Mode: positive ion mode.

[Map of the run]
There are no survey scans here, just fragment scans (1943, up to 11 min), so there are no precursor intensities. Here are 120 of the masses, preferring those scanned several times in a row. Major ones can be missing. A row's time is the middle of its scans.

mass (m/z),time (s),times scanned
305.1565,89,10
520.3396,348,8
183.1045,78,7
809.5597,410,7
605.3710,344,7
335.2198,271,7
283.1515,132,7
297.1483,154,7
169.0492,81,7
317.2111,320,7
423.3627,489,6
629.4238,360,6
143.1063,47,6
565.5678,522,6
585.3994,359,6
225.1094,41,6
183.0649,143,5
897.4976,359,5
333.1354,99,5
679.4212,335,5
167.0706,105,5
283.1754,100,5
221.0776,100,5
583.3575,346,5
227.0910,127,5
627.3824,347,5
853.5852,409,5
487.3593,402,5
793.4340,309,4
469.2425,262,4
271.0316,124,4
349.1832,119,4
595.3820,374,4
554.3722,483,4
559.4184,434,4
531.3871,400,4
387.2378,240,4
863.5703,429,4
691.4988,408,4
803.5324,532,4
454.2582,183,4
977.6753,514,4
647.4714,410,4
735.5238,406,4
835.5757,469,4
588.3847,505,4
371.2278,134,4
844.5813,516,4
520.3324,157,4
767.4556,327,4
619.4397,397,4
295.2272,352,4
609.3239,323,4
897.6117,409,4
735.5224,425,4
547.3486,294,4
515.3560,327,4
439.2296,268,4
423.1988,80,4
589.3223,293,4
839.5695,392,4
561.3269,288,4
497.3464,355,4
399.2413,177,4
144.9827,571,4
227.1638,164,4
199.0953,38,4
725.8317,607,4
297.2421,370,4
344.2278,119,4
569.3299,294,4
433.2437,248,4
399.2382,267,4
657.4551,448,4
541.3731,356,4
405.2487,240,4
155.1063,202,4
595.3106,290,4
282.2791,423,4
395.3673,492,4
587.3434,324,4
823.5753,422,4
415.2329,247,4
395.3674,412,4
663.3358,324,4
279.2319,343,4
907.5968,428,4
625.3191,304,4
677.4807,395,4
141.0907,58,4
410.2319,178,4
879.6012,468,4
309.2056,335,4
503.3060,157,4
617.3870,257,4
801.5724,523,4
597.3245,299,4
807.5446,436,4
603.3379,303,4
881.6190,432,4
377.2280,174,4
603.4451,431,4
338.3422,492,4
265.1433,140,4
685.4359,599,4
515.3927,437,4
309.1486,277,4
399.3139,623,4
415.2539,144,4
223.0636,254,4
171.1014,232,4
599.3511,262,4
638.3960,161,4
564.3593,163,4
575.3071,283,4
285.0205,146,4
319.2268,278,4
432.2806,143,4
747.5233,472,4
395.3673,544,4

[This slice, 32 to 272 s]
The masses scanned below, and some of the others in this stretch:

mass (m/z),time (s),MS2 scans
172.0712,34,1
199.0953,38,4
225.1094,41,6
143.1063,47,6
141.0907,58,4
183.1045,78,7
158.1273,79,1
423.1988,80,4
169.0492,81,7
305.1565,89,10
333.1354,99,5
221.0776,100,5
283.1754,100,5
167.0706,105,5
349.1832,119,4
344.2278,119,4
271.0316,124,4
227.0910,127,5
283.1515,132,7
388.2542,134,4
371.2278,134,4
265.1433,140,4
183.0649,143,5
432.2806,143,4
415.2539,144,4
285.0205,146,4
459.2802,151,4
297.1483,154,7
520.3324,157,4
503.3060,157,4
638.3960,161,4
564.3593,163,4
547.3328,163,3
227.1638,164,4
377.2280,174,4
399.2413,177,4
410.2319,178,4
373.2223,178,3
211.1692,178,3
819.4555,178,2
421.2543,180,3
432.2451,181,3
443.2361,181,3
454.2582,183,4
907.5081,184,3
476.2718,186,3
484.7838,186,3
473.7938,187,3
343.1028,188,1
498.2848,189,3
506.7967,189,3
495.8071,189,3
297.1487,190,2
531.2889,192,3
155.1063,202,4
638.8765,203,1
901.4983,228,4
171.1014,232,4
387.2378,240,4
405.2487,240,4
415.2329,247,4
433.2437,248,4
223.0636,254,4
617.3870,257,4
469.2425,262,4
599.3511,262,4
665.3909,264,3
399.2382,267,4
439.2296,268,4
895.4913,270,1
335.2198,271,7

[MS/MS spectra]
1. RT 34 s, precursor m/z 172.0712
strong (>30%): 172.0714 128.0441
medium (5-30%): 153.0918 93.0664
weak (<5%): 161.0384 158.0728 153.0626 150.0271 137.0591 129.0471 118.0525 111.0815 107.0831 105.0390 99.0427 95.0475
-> Tentative composition C6H10N3O3+.

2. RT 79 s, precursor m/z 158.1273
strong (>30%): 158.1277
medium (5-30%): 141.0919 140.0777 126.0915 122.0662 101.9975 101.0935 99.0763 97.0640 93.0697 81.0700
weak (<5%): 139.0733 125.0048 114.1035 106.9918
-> Small ions: 126.0915 C7H12NO+, 81.0700 C6H9+.

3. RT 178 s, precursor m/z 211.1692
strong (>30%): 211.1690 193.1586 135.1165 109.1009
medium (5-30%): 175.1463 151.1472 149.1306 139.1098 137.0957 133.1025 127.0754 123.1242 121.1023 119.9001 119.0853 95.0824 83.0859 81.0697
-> Ion C13H23O2+, likely [M+H]+ of C13H22O2; structure open. This scan alone may not settle the call.
Annotated peaks:
- m/z 81.0697 C6H9+
- m/z 83.0859 C6H11+
- m/z 109.1009 C8H13+
- m/z 127.0754 C7H11O2+
- m/z 135.1165 C10H15+
- m/z 137.0957 C9H13O+
- m/z 151.1472 C11H19+
- m/z 193.1586 C13H21O+
- m/z 211.1690 C13H23O2+ (precursor)

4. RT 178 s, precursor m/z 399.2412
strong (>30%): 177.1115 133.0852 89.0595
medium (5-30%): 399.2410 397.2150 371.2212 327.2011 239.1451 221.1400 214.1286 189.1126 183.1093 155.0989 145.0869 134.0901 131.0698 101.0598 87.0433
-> Small ions: 131.0698 C6H11O3+, 101.0598 C5H9O2+, 89.0595 C4H9O2+, 87.0433 C4H7O2+. Possible markers: 89.0595 (polyethylene glycol unit).

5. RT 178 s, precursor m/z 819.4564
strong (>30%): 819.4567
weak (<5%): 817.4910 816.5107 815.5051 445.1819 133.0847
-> Tentative composition C35H72NaO19+. Another ion of the same compound would help confirm this.

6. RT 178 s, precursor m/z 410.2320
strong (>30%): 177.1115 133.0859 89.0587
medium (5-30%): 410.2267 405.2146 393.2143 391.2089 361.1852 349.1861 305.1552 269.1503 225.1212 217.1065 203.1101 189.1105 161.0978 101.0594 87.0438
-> Small ions: 133.0859 C6H13O3+, 101.0594 C5H9O2+, 89.0587 C4H9O2+, 87.0438 C4H7O2+. Possible markers: 133.0859 (polyethylene glycol unit), 89.0587 (polyethylene glycol unit).

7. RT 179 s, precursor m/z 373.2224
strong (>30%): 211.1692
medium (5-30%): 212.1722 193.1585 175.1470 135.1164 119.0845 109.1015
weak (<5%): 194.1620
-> Tentatively CC1=C(CCC(C)OC2OC(CO)C(O)C(O)C2O)C(C)(C)CC(=O)C1 or a related isomer (C19H32O7, [M+H]+). Likely class: Fatty Acyls.
Annotated peaks:
- m/z 109.1015 C8H13+
- m/z 119.0845 C9H11+
- m/z 135.1164 C10H15+
- m/z 175.1470 C13H19+
- m/z 193.1585 C13H21O+
- m/z 211.1692 C13H23O2+

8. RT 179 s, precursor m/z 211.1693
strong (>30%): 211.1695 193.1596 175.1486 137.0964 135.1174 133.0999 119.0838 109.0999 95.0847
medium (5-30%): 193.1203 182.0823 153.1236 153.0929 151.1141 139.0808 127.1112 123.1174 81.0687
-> The ion is C13H23O2+. This scan alone may not settle the call.

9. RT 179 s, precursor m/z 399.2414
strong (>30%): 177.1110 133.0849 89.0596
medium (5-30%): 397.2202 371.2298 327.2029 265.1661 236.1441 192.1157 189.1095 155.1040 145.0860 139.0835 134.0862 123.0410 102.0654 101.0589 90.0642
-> Small ions: 145.0860 C7H13O3+, 102.0654 C3H8N3O+, 89.0596 C4H9O2+. Possible markers: 89.0596 (polyethylene glycol unit).

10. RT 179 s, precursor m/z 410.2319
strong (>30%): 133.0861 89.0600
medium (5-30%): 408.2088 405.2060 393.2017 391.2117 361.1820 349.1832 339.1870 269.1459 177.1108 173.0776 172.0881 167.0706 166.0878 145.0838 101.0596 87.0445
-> Small ions: 167.0706 C9H11O3+, 133.0861 C6H13O3+, 101.0596 C5H9O2+, 89.0600 C4H9O2+, 87.0445 C4H7O2+. Possible markers: 133.0861 (polyethylene glycol unit), 89.0600 (polyethylene glycol unit).

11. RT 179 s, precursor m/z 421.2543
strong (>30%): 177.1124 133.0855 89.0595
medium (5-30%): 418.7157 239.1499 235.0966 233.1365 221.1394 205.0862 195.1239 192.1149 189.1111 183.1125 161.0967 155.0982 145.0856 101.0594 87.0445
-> Small ions: 145.0856 C7H13O3+, 133.0855 C6H13O3+, 101.0594 C5H9O2+, 89.0595 C4H9O2+, 87.0445 C4H7O2+. Possible markers: 133.0855 (polyethylene glycol unit), 89.0595 (polyethylene glycol unit). Tentative formulas, best first: C19H37N2O8+, score 0.48.

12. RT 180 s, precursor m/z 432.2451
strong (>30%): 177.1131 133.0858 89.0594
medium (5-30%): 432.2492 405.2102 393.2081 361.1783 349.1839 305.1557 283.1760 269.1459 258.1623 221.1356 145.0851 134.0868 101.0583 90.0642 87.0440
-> Small ions: 133.0858 C6H13O3+, 89.0594 C4H9O2+, 87.0440 C4H7O2+. Possible markers: 133.0858 (polyethylene glycol unit), 89.0594 (polyethylene glycol unit).

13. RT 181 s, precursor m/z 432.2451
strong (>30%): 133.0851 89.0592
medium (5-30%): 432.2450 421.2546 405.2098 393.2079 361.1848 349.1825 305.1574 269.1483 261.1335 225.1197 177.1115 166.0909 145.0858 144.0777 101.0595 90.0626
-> Small ions: 145.0858 C7H13O3+, 101.0595 C5H9O2+, 89.0592 C4H9O2+. Possible markers: 89.0592 (polyethylene glycol unit).

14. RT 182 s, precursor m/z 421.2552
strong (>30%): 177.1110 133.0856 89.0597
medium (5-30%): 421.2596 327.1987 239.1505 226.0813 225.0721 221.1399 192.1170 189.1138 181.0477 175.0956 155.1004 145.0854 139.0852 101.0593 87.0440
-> Small ions: 145.0854 C7H13O3+, 133.0856 C6H13O3+, 101.0593 C5H9O2+, 89.0597 C4H9O2+, 87.0440 C4H7O2+. Possible markers: 133.0856 (polyethylene glycol unit), 89.0597 (polyethylene glycol unit).

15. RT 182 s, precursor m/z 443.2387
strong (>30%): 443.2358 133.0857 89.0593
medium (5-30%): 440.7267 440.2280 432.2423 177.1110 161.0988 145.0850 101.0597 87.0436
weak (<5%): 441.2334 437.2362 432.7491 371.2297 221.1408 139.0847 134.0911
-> Small ions: 133.0857 C6H13O3+, 101.0597 C5H9O2+, 89.0593 C4H9O2+, 87.0436 C4H7O2+. Possible markers: 133.0857 (polyethylene glycol unit), 89.0593 (polyethylene glycol unit). Tentative formulas, best first: C21H35N2O8+, score 0.28.

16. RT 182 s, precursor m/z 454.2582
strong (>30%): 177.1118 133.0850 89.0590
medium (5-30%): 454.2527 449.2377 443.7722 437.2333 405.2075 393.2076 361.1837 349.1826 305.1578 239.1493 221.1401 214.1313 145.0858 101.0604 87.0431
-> Small ions: 145.0858 C7H13O3+, 89.0590 C4H9O2+, 87.0431 C4H7O2+. Possible markers: 89.0590 (polyethylene glycol unit).

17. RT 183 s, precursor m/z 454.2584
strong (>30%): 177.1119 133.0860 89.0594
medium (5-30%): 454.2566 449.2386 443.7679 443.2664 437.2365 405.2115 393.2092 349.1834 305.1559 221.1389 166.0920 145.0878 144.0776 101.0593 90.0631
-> Small ions: 133.0860 C6H13O3+, 101.0593 C5H9O2+, 89.0594 C4H9O2+. Possible markers: 133.0860 (polyethylene glycol unit), 89.0594 (polyethylene glycol unit).

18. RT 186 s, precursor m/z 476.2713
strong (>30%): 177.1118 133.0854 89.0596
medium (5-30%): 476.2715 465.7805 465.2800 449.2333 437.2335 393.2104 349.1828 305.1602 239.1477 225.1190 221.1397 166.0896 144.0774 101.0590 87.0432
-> Small ions: 89.0596 C4H9O2+, 87.0432 C4H7O2+. Possible markers: 89.0596 (polyethylene glycol unit).

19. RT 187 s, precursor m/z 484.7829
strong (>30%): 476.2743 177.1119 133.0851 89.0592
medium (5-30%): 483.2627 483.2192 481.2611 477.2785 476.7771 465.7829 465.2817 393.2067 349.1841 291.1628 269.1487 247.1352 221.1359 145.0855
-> Small ions: 145.0855 C7H13O3+, 89.0592 C4H9O2+. Possible markers: 89.0592 (polyethylene glycol unit).

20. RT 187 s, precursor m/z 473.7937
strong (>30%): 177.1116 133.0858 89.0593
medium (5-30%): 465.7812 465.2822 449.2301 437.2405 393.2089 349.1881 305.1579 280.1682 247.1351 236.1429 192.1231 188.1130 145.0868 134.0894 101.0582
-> Small ions: 133.0858 C6H13O3+, 89.0593 C4H9O2+. Possible markers: 133.0858 (polyethylene glycol unit), 89.0593 (polyethylene glycol unit).

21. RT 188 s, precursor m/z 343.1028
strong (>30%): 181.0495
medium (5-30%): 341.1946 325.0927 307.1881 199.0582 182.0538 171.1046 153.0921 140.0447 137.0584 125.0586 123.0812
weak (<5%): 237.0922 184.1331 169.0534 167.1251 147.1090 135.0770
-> Tentative composition C15H19O9+.
Annotated peaks:
- m/z 125.0586 C7H9O2+
- m/z 137.0584 C8H9O2+
- m/z 181.0495 C9H9O4+

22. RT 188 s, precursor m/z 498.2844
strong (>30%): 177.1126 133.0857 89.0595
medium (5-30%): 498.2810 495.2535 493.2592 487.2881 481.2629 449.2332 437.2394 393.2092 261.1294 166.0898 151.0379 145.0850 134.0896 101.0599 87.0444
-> Tentative composition C29H40NO6+. This scan alone may not settle the call.
Annotated peaks:
- m/z 87.0444 C4H7O2+
- m/z 101.0599 C5H9O2+
- m/z 145.0850 C7H13O3+
- m/z 151.0379 C8H7O3+
- m/z 393.2092 C28H27NO+•
- m/z 449.2332 C28H33O5+
- m/z 498.2810 C29H40NO6+ (precursor)

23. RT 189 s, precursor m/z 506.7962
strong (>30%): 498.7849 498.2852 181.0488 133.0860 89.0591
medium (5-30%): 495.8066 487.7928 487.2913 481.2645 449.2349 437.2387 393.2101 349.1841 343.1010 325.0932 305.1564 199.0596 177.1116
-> Small ions: 133.0860 C6H13O3+, 89.0591 C4H9O2+. Possible markers: 133.0860 (polyethylene glycol unit), 89.0591 (polyethylene glycol unit).

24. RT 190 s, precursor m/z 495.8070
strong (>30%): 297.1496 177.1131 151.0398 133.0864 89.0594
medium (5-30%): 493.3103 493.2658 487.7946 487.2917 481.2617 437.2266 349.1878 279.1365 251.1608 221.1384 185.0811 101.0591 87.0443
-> Small ions: 89.0594 C4H9O2+, 87.0443 C4H7O2+. Possible markers: 89.0594 (polyethylene glycol unit).

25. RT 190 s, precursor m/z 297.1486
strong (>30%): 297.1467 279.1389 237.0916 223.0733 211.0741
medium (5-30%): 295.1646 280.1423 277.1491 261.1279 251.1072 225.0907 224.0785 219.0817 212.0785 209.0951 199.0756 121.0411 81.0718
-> The ion is C19H21O3+. This scan alone may not settle the call.

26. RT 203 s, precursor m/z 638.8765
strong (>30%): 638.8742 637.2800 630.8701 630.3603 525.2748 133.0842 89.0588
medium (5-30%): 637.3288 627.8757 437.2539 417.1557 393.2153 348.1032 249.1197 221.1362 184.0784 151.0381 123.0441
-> Small ions: 123.0441 C7H7O2+, 89.0588 C4H9O2+. Possible markers: 89.0588 (polyethylene glycol unit).

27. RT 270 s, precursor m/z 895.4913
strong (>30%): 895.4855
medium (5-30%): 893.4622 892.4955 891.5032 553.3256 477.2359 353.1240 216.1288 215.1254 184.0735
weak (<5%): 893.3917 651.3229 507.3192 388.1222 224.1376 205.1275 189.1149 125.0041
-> Not annotated.

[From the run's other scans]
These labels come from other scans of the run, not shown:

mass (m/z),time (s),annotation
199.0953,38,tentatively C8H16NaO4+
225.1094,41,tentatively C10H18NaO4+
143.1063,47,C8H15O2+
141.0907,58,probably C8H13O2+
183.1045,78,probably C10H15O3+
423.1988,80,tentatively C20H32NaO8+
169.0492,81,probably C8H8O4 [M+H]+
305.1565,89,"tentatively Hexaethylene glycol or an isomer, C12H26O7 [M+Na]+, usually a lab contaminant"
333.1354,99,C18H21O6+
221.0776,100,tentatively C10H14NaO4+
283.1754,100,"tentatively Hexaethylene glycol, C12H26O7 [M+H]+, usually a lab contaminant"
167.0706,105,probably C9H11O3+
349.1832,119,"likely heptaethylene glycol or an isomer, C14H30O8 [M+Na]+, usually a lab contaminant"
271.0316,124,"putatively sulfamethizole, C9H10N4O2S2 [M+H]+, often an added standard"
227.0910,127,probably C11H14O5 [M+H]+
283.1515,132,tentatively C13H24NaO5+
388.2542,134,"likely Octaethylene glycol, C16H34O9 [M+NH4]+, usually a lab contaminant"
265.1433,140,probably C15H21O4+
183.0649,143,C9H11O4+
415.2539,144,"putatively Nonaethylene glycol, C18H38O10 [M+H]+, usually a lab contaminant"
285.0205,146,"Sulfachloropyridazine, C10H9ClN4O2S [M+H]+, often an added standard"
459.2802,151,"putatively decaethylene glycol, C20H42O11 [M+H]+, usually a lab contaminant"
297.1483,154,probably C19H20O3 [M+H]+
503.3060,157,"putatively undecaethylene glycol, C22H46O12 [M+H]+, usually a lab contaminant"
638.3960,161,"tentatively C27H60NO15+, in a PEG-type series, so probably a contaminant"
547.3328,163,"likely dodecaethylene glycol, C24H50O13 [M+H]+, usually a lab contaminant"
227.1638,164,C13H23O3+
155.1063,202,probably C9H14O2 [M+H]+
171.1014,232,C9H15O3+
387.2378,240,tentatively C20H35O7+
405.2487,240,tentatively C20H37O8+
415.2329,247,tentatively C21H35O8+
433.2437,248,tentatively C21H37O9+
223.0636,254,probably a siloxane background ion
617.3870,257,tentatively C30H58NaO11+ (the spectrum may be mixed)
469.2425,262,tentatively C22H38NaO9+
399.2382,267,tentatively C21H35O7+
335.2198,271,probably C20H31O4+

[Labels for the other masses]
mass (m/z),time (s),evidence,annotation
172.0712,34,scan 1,tentatively C6H10N3O3+
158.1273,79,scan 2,no label
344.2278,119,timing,"probably [M+NH4]+ of the molecule that gives 349.1832 (likely heptaethylene glycol or an isomer), usually a lab contaminant"
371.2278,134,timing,"probably [M+H]+ of the molecule that gives 388.2542 (likely Octaethylene glycol), usually a lab contaminant"
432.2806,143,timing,"probably [M+NH4]+ of the molecule that gives 415.2539 (putatively Nonaethylene glycol), usually a lab contaminant"
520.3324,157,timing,"probably [M+NH4]+ of the molecule that gives 503.3060 (putatively undecaethylene glycol), usually a lab contaminant"
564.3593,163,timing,"probably [M+NH4]+ of the molecule that gives 547.3328 (likely dodecaethylene glycol), usually a lab contaminant"
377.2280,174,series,"probably an ethoxylated polymer, one of a series with steps of C2H4O"
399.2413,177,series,"probably an ethoxylated polymer, one of a series with steps of C2H4O"
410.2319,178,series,"probably an ethoxylated polymer, one of a series with steps of C2H4O"
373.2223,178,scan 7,"tentatively CC1=C(CCC(C)OC2OC(CO)C(O)C(O)C2O)C(C)(C)CC(=O)C1 or an isomer, C19H32O7 [M+H]+"
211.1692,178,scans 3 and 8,probably C13H22O2 [M+H]+
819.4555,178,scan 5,tentatively C35H72NaO19+
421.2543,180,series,"probably an ethoxylated polymer, one of a series with steps of C2H4O"
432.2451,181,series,"probably an ethoxylated polymer, one of a series with steps of C2H4O"
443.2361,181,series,"probably an ethoxylated polymer, one of a series with steps of C2H4O"
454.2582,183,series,"probably an ethoxylated polymer, one of a series with steps of C2H4O"
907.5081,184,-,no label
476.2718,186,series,"probably an ethoxylated polymer, one of a series with steps of C2H4O"
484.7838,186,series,"probably an ethoxylated polymer, one of a series with steps of C2H4O"
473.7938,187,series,"probably an ethoxylated polymer, one of a series with steps of C2H4O"
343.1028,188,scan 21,tentatively C15H19O9+
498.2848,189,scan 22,"tentatively C29H40NO6+, in a PEG-type series, so probably a contaminant"
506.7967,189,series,"probably an ethoxylated polymer, one of a series with steps of C2H4O"
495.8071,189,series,"probably an ethoxylated polymer, one of a series with steps of C2H4O"
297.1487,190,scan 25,probably C19H21O3+
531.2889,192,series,"probably an ethoxylated polymer, one of a series with steps of C2H4O"
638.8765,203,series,"probably an ethoxylated polymer, one of a series with steps of C2H4O"
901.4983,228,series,"probably an ethoxylated polymer, one of a series with steps of C2H4O"
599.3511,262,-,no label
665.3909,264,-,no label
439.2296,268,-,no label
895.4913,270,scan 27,no label

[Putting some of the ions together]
- At 119 s, 2 masses probably come from one molecule, likely heptaethylene glycol or an isomer (C14H30O8), usually a lab contaminant: 349.1832 [M+Na]+ and 344.2278 [M+NH4]+.
- At 134 s, 2 masses probably come from one molecule, likely Octaethylene glycol (C16H34O9), usually a lab contaminant: 388.2542 [M+NH4]+ and 371.2278 [M+H]+.
- At 144 s, 2 masses probably come from one molecule, putatively Nonaethylene glycol (C18H38O10), usually a lab contaminant: 415.2539 [M+H]+ and 432.2806 [M+NH4]+.
- At 157 s, 2 masses probably come from one molecule, putatively undecaethylene glycol (C22H46O12), usually a lab contaminant: 503.3060 [M+H]+ and 520.3324 [M+NH4]+.
- At 163 s, 2 masses probably come from one molecule, likely dodecaethylene glycol (C24H50O13), usually a lab contaminant: 547.3328 [M+H]+ and 564.3593 [M+NH4]+.